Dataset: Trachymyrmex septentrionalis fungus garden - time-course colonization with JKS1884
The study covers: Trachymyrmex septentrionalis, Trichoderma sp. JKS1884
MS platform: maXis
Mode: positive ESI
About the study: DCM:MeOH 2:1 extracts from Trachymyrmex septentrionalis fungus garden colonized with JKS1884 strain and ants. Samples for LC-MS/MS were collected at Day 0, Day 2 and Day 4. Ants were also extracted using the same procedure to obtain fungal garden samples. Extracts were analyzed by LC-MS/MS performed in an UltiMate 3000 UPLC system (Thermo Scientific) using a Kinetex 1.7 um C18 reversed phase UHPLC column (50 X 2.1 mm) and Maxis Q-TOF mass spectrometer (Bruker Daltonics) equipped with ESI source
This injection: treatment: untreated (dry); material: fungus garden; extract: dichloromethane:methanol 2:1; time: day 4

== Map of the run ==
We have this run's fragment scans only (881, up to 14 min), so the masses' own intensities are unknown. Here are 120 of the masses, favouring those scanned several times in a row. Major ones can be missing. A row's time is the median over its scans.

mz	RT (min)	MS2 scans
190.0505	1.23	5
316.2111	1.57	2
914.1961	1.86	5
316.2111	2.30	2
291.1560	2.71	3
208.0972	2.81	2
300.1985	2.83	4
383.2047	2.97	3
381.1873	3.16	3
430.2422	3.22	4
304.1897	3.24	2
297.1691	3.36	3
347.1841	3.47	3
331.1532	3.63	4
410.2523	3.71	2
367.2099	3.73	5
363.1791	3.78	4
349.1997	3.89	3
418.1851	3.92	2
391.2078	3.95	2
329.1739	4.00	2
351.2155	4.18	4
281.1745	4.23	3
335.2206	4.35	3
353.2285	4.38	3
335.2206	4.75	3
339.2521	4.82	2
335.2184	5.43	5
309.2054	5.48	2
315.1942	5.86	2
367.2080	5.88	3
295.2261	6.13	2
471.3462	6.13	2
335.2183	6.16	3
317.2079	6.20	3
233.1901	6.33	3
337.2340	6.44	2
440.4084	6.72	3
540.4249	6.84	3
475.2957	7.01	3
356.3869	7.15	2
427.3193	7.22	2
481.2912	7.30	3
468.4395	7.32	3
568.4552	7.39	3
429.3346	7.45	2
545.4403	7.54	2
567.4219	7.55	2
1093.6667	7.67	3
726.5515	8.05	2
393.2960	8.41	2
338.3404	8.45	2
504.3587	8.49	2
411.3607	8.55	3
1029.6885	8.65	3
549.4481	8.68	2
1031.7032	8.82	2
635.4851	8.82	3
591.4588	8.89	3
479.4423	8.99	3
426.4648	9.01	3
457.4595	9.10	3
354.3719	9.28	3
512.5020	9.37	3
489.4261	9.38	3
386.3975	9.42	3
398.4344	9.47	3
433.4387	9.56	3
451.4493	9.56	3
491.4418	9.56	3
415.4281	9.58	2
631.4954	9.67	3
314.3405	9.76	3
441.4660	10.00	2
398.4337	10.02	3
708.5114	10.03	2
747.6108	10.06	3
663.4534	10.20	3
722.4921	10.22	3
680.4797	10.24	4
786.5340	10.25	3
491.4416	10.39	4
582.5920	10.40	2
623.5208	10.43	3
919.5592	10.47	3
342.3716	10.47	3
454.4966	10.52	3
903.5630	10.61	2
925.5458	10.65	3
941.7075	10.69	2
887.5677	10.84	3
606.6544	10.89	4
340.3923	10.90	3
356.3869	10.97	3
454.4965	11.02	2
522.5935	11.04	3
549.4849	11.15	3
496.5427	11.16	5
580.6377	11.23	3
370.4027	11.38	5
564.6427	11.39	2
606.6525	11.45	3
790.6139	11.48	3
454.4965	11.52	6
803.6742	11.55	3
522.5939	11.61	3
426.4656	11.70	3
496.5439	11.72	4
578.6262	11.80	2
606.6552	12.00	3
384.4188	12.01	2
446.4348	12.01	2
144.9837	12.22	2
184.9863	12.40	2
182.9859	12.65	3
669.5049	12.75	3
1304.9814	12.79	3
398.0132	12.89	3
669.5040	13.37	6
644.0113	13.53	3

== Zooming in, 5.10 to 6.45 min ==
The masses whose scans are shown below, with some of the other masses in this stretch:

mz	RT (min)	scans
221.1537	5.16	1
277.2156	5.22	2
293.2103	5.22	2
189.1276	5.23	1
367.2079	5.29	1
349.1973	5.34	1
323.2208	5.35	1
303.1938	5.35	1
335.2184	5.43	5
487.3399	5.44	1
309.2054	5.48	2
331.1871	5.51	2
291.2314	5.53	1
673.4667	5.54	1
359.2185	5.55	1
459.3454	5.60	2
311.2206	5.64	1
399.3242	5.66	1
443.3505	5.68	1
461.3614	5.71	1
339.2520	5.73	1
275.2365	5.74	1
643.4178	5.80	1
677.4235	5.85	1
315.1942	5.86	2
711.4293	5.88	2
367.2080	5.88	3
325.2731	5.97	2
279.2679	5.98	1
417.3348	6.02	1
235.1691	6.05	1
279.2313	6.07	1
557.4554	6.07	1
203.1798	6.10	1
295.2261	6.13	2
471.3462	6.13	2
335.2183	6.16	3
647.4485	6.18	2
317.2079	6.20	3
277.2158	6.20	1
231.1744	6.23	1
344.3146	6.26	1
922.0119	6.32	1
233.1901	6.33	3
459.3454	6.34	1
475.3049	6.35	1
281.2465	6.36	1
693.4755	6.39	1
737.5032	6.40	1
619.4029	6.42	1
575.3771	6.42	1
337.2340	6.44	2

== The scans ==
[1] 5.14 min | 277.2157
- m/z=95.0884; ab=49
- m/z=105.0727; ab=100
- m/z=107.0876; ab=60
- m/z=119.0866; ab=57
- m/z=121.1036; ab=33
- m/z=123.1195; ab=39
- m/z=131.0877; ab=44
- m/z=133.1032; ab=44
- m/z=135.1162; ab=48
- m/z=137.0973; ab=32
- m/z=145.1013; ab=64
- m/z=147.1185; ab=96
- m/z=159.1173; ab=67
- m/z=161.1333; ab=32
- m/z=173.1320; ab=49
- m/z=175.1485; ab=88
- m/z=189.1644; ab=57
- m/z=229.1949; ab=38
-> Composition C18H29O2+; not identified further.

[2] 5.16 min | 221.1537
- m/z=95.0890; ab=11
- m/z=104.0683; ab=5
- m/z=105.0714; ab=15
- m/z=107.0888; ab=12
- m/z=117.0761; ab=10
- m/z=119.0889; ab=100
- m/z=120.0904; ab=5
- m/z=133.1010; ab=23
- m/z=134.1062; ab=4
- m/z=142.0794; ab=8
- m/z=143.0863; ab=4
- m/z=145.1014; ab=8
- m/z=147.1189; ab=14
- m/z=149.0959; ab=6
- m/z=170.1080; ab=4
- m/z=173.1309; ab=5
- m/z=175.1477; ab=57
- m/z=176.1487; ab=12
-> Composition C14H21O2+; not identified further. This scan alone may not settle the call. Much of the strong signal is not assigned to this ion.

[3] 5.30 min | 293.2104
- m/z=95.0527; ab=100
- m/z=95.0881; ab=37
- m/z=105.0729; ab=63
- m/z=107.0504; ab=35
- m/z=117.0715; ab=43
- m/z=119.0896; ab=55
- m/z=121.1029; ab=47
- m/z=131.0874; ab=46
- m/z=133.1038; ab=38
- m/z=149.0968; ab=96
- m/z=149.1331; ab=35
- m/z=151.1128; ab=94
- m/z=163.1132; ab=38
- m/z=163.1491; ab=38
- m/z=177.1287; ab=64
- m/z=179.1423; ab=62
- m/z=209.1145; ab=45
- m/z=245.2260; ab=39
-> Composition C18H29O3+; not identified further.

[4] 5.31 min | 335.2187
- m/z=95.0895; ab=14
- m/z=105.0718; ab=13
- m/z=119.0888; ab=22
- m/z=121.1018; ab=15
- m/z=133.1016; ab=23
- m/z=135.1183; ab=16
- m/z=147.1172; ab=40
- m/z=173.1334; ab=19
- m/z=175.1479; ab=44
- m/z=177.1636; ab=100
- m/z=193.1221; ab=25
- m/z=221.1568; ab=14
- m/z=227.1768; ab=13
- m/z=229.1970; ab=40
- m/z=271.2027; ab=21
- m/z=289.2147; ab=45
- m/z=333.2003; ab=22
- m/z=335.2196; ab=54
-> Precursor loses CH2O2 to 289.2147. Small ions: 135.1183 C10H15+, 133.1016 C10H13+, 121.1018 C9H13+. Formula candidates: C15H31N2O6+, score 0.12; C18H32NaO4+, score 0.10. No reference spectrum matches.

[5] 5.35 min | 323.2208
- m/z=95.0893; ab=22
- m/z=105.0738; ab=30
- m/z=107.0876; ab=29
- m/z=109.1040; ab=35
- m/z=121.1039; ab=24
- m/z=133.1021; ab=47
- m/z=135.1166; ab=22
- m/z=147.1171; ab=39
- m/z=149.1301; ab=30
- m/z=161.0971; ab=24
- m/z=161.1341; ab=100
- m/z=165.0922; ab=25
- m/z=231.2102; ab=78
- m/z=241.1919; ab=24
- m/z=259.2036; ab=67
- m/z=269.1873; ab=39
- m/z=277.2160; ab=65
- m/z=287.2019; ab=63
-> Composition C19H31O4+; not identified further.

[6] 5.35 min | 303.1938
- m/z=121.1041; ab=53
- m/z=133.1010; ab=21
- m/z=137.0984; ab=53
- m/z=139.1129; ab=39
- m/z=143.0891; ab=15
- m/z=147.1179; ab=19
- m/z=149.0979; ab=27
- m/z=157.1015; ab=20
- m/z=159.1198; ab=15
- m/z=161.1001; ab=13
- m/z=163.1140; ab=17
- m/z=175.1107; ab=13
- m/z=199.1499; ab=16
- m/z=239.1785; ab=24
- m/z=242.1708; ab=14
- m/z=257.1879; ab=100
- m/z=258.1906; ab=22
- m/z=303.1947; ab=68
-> Best ion formula, uncertain: C17H28NaO3+. Possibly formed in the source.
Peak formulas, by exact mass:
133.1010 = C10H13+ (C7H15NaO3 lost)
139.1129 = C9H15O+ (C8H13NaO2 lost)
147.1179 = C11H15+ (C6H13NaO3 lost)
149.0979 = C10H13O+ (C7H15NaO2 lost)
157.1015 = C12H13+
175.1107 = C10H16NaO+ (C7H12O2 lost)
199.1499 = C15H19+
257.1879 = C16H26NaO+ (CH2O2 lost)
303.1947 = C17H28NaO3+ precursor

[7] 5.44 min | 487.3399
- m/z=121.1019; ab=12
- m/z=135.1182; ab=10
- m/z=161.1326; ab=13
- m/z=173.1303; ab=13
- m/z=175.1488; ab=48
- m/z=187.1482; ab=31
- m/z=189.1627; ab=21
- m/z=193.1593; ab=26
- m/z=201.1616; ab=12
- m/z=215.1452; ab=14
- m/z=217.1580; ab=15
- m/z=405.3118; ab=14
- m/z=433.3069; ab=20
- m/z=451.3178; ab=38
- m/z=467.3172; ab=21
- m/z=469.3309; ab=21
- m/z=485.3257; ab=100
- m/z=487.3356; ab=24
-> Ion C30H47O5+, likely [M+H]+ of C30H46O5; structure open.

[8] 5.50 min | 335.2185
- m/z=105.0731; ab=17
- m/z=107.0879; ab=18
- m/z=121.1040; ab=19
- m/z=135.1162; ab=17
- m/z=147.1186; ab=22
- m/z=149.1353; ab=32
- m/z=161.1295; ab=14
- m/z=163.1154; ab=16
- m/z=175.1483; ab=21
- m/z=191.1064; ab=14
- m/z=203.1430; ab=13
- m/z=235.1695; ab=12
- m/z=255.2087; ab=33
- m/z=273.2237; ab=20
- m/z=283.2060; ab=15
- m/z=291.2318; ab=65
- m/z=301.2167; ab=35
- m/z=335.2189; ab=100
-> Best ion formula, uncertain: C18H32NaO4+. This scan alone may not settle the call.

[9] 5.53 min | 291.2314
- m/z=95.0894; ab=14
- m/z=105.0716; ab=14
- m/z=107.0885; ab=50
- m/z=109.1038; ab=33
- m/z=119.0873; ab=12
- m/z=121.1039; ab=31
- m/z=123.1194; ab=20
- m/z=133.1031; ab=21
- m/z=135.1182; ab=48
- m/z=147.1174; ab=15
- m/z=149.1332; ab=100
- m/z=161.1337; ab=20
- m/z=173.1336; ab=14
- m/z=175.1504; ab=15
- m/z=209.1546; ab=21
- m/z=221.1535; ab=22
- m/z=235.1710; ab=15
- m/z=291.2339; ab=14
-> Composition C19H31O2+; not identified further.
Peak formulas, by exact mass:
135.1182 = C10H15+ (C9H16O2 lost)
147.1174 = C11H15+ (C8H16O2 lost)
149.1332 = C11H17+ (C8H14O2 lost)
161.1337 = C12H17+ (C7H14O2 lost)
173.1336 = C13H17+ (C6H14O2 lost)
209.1546 = C13H21O2+ (C6H10 lost)
221.1535 = C14H21O2+ (C5H10 lost)
235.1710 = C15H23O2+ (C4H8 lost)
291.2339 = C19H31O2+ precursor

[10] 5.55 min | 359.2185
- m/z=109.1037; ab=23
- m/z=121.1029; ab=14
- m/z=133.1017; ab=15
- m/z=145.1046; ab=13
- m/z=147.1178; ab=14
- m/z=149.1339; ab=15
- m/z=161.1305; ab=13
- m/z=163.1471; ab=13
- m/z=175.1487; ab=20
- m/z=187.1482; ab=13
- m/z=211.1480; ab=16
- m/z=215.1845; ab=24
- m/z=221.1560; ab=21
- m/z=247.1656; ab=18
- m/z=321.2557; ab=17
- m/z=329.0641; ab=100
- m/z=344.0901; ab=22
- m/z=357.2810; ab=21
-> Best ion formula, uncertain: C20H32NaO4+. Much of the strong signal is not assigned to this ion.

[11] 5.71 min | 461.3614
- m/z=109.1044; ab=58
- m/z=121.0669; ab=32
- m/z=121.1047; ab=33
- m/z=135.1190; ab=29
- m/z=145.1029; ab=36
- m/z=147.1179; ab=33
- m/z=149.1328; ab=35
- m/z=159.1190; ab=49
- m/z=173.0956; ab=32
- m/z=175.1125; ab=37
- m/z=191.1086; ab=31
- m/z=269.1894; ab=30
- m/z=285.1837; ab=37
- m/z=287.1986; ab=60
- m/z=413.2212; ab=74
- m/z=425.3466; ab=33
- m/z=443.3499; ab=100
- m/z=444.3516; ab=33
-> Best ion formula, uncertain: C29H49O4+. Another ion of the same compound would help confirm this. Much of the strong signal is not assigned to this ion.

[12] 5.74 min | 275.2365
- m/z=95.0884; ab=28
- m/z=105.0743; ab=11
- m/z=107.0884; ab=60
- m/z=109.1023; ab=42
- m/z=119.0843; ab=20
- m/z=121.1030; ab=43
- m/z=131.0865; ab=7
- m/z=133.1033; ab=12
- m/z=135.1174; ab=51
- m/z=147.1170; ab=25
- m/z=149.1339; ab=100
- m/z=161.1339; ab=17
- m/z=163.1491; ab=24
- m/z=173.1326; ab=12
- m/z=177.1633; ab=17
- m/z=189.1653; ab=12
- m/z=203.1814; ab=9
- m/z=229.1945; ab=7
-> Composition C19H31O+; not identified further.
Peak formulas, by exact mass:
109.1023 = C8H13+ (C11H18O lost)
131.0865 = C10H11+ (C9H20O lost)
135.1174 = C10H15+ (C9H16O lost)
147.1170 = C11H15+ (C8H16O lost)
149.1339 = C11H17+ (C8H14O lost)
161.1339 = C12H17+ (C7H14O lost)
163.1491 = C12H19+ (C7H12O lost)
173.1326 = C13H17+ (C6H14O lost)
189.1653 = C14H21+ (C5H10O lost)
203.1814 = C15H23+ (C4H8O lost)
Ranked candidates for C19H30O [M+H]+:
Androstenol, CC12C=CCC1C1CCC3CC(O)CCC3(C)C1CC2: 40%
not listed: 60%

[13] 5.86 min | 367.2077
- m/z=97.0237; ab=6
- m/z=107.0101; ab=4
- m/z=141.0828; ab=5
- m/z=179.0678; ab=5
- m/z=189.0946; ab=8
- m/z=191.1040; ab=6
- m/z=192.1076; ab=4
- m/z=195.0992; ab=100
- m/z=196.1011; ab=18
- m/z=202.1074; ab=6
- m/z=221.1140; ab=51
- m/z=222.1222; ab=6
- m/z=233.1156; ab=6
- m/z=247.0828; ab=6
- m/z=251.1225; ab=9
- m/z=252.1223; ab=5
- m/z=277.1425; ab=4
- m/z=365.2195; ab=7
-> Best ion formula, uncertain: C18H32NaO6+.
Peak formulas, by exact mass:
107.0101 = C4H4NaO2+
179.0678 = C8H12NaO3+ (C10H20O3 lost)
191.1040 = C10H16NaO2+ (C8H16O4 lost)
195.0992 = C9H16NaO3+ (C9H16O3 lost)
233.1156 = C12H18NaO3+ (C6H14O3 lost)
277.1425 = C14H22NaO4+ (C4H10O2 lost)

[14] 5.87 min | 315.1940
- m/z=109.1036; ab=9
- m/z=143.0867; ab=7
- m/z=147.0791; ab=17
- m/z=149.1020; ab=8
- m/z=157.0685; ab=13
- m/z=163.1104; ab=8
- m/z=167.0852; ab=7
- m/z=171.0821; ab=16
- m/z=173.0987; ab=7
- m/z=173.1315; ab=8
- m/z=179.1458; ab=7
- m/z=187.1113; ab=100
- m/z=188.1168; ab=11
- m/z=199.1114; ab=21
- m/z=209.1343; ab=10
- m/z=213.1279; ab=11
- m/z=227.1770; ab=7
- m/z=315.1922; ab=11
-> Best ion formula, uncertain: C18H28NaO3+. Another ion of the same compound would help confirm this.
Peak formulas, by exact mass:
143.0867 = C11H11+
147.0791 = C8H12NaO+ (C10H16O2 lost)
163.1104 = C9H16NaO+ (C9H12O2 lost)
171.0821 = C12H11O+
187.1113 = C11H16NaO+ (C7H12O2 lost)
199.1114 = C12H16NaO+ (C6H12O2 lost)
209.1343 = C16H17+
213.1279 = C15H17O+
315.1922 = C18H28NaO3+ precursor

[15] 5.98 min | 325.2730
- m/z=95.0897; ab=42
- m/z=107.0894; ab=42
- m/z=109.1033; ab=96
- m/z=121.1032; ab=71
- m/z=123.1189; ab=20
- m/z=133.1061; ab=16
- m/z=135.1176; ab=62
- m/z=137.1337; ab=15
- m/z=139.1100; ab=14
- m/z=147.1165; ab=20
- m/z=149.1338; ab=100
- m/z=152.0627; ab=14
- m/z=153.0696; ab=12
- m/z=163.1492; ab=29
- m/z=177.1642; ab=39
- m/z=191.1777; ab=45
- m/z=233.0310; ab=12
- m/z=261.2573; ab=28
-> Ion C20H37O3+, likely [M+H]+ of C20H36O3; structure open.

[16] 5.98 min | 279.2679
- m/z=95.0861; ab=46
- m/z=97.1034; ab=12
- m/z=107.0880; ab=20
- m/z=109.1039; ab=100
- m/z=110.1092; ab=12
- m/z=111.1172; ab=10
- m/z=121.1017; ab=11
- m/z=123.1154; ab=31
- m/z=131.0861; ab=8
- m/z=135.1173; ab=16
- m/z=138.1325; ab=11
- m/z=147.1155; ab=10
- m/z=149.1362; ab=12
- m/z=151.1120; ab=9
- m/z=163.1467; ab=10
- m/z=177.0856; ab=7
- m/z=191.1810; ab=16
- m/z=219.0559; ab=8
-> Ion C19H35O+, likely [M+H]+ of C19H34O; structure open. Much of the strong signal is not assigned to this ion.

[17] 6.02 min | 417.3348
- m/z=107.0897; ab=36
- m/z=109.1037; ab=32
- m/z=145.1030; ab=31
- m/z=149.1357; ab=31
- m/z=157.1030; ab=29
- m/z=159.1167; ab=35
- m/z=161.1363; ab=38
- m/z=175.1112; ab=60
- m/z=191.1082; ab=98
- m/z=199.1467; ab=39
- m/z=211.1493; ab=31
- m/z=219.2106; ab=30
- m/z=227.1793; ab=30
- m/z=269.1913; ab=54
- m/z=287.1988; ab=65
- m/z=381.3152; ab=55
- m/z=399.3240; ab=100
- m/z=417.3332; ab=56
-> Precursor loses 2 H2O to 381.3152. Small ions: 157.1030 C12H13+, 145.1030 C11H13+. No confident formula. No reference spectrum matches.

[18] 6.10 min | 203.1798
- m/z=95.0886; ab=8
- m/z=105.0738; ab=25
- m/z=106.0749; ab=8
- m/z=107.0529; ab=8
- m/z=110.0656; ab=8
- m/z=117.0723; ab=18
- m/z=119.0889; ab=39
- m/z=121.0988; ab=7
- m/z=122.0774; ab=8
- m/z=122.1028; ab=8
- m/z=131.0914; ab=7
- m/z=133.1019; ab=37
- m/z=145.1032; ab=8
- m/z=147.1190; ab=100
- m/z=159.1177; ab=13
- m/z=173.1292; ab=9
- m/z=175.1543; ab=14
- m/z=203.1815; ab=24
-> Precursor loses C4H8 to 147.1190. Small ions: 159.1177 C12H15+, 133.1019 C10H13+. No confident formula. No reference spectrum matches.

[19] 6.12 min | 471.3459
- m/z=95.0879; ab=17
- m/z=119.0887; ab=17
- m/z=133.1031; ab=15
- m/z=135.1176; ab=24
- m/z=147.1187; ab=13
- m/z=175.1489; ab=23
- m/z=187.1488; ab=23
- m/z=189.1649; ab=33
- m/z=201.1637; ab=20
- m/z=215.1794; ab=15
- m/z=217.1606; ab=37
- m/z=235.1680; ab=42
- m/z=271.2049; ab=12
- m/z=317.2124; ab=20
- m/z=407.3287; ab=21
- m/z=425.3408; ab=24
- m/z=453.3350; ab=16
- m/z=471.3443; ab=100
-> Small ions: 147.1187 C11H15+, 135.1176 C10H15+. No confident formula. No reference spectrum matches.

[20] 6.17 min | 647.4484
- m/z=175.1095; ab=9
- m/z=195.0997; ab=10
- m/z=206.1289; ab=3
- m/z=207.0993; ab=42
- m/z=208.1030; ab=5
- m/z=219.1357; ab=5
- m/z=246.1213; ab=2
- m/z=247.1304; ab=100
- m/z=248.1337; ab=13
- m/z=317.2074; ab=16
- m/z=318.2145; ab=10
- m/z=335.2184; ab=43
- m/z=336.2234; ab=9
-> Composition C36H64NaO8+; not identified further.
Peak formulas, by exact mass:
175.1095 = C10H16NaO+
195.0997 = C9H16NaO3+
207.0993 = C10H16NaO3+
219.1357 = C12H20NaO2+
247.1304 = C13H20NaO3+

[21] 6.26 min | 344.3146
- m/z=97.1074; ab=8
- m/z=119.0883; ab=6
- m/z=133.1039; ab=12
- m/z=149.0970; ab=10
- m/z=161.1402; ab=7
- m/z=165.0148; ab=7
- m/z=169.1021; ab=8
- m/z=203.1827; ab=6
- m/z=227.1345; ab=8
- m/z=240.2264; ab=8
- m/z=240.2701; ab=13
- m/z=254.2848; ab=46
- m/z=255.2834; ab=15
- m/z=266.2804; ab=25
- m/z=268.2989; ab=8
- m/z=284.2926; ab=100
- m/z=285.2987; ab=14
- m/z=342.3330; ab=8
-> Composition C20H42NO3+; not identified further. This scan alone may not settle the call.

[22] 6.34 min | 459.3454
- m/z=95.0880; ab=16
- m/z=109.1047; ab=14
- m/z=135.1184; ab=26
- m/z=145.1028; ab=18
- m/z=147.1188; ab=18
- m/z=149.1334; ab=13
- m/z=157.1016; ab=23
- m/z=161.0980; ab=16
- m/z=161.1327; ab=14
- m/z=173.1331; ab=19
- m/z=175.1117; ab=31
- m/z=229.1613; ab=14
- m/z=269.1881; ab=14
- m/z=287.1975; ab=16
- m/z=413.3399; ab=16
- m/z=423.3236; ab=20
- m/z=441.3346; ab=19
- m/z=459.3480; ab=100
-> Ion C29H47O4+, likely [M+H]+ of C29H46O4; structure open.
Peak formulas, by exact mass:
135.1184 = C10H15+
145.1028 = C11H13+
149.1334 = C11H17+
157.1016 = C12H13+
161.0980 = C11H13O+
161.1327 = C12H17+
173.1331 = C13H17+
175.1117 = C12H15O+
229.1613 = C16H21O+
459.3480 = C29H47O4+ precursor

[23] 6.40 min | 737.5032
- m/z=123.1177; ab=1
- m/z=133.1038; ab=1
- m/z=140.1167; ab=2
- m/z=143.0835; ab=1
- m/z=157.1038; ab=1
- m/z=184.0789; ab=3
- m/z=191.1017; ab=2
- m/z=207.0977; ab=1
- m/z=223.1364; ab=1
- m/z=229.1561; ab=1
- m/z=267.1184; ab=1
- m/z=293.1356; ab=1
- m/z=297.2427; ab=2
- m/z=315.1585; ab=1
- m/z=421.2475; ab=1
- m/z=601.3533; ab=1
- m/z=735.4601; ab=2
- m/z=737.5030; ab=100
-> Best ion formula, uncertain: C36H74NaO13+. Another ion of the same compound would help confirm this.

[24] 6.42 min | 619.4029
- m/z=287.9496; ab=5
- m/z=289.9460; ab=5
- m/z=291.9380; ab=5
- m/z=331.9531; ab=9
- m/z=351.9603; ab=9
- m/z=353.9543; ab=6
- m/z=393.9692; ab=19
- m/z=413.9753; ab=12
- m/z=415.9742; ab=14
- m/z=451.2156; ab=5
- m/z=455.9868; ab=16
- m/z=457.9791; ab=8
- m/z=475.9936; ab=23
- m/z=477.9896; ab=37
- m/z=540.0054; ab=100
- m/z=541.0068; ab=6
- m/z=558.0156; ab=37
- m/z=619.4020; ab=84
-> Best ion formula, uncertain: C30H60NaO11+. Much of the strong signal is not assigned to this ion.

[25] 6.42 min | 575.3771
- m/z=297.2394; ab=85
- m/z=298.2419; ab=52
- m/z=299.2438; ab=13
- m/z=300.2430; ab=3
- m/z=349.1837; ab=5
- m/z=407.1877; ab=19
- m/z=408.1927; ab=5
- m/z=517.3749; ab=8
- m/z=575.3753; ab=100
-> Composition C28H56NaO10+; not identified further. This scan alone may not settle the call.

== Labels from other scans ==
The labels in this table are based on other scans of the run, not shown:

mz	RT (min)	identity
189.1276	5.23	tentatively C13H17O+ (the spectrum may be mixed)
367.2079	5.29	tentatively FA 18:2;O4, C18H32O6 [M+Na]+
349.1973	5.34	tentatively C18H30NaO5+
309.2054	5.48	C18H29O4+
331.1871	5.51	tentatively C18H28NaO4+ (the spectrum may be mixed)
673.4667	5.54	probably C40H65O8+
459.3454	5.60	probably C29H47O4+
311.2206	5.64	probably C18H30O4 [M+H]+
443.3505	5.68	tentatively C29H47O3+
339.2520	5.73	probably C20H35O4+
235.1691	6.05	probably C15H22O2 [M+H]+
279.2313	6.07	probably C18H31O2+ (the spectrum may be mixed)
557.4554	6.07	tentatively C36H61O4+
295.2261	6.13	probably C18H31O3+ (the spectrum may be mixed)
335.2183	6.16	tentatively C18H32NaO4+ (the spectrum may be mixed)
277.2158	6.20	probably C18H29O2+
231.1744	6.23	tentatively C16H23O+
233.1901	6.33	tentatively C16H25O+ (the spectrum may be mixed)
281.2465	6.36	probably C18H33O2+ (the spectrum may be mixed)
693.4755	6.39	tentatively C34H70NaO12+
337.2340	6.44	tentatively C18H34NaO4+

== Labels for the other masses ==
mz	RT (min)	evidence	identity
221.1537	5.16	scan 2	probably C14H21O2+ (the spectrum may be mixed)
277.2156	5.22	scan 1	probably C18H29O2+
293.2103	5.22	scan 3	probably C18H29O3+
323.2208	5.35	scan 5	probably C19H31O4+
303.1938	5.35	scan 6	tentatively C17H28NaO3+
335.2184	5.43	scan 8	tentatively C18H32NaO4+
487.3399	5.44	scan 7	probably C30H46O5 [M+H]+
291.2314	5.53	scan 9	C19H31O2+
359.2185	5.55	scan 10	tentatively C20H32NaO4+ (the spectrum may be mixed)
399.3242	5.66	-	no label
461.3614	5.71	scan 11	tentatively C29H49O4+ (the spectrum may be mixed)
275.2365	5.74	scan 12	C19H31O+
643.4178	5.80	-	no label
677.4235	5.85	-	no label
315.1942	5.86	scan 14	tentatively C18H28NaO3+
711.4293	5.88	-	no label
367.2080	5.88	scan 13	tentatively C18H32NaO6+
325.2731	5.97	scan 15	probably C20H36O3 [M+H]+
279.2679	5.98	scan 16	probably C19H34O [M+H]+ (the spectrum may be mixed)
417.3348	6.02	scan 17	no label
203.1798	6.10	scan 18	no label
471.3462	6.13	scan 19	no label
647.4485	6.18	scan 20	C36H64NaO8+
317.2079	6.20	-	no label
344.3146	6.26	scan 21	probably C20H42NO3+
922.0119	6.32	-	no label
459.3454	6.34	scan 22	probably C29H46O4 [M+H]+
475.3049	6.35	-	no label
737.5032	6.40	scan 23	tentatively C36H74NaO13+
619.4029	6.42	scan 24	tentatively C30H60NaO11+ (the spectrum may be mixed)
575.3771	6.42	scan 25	probably C28H56NaO10+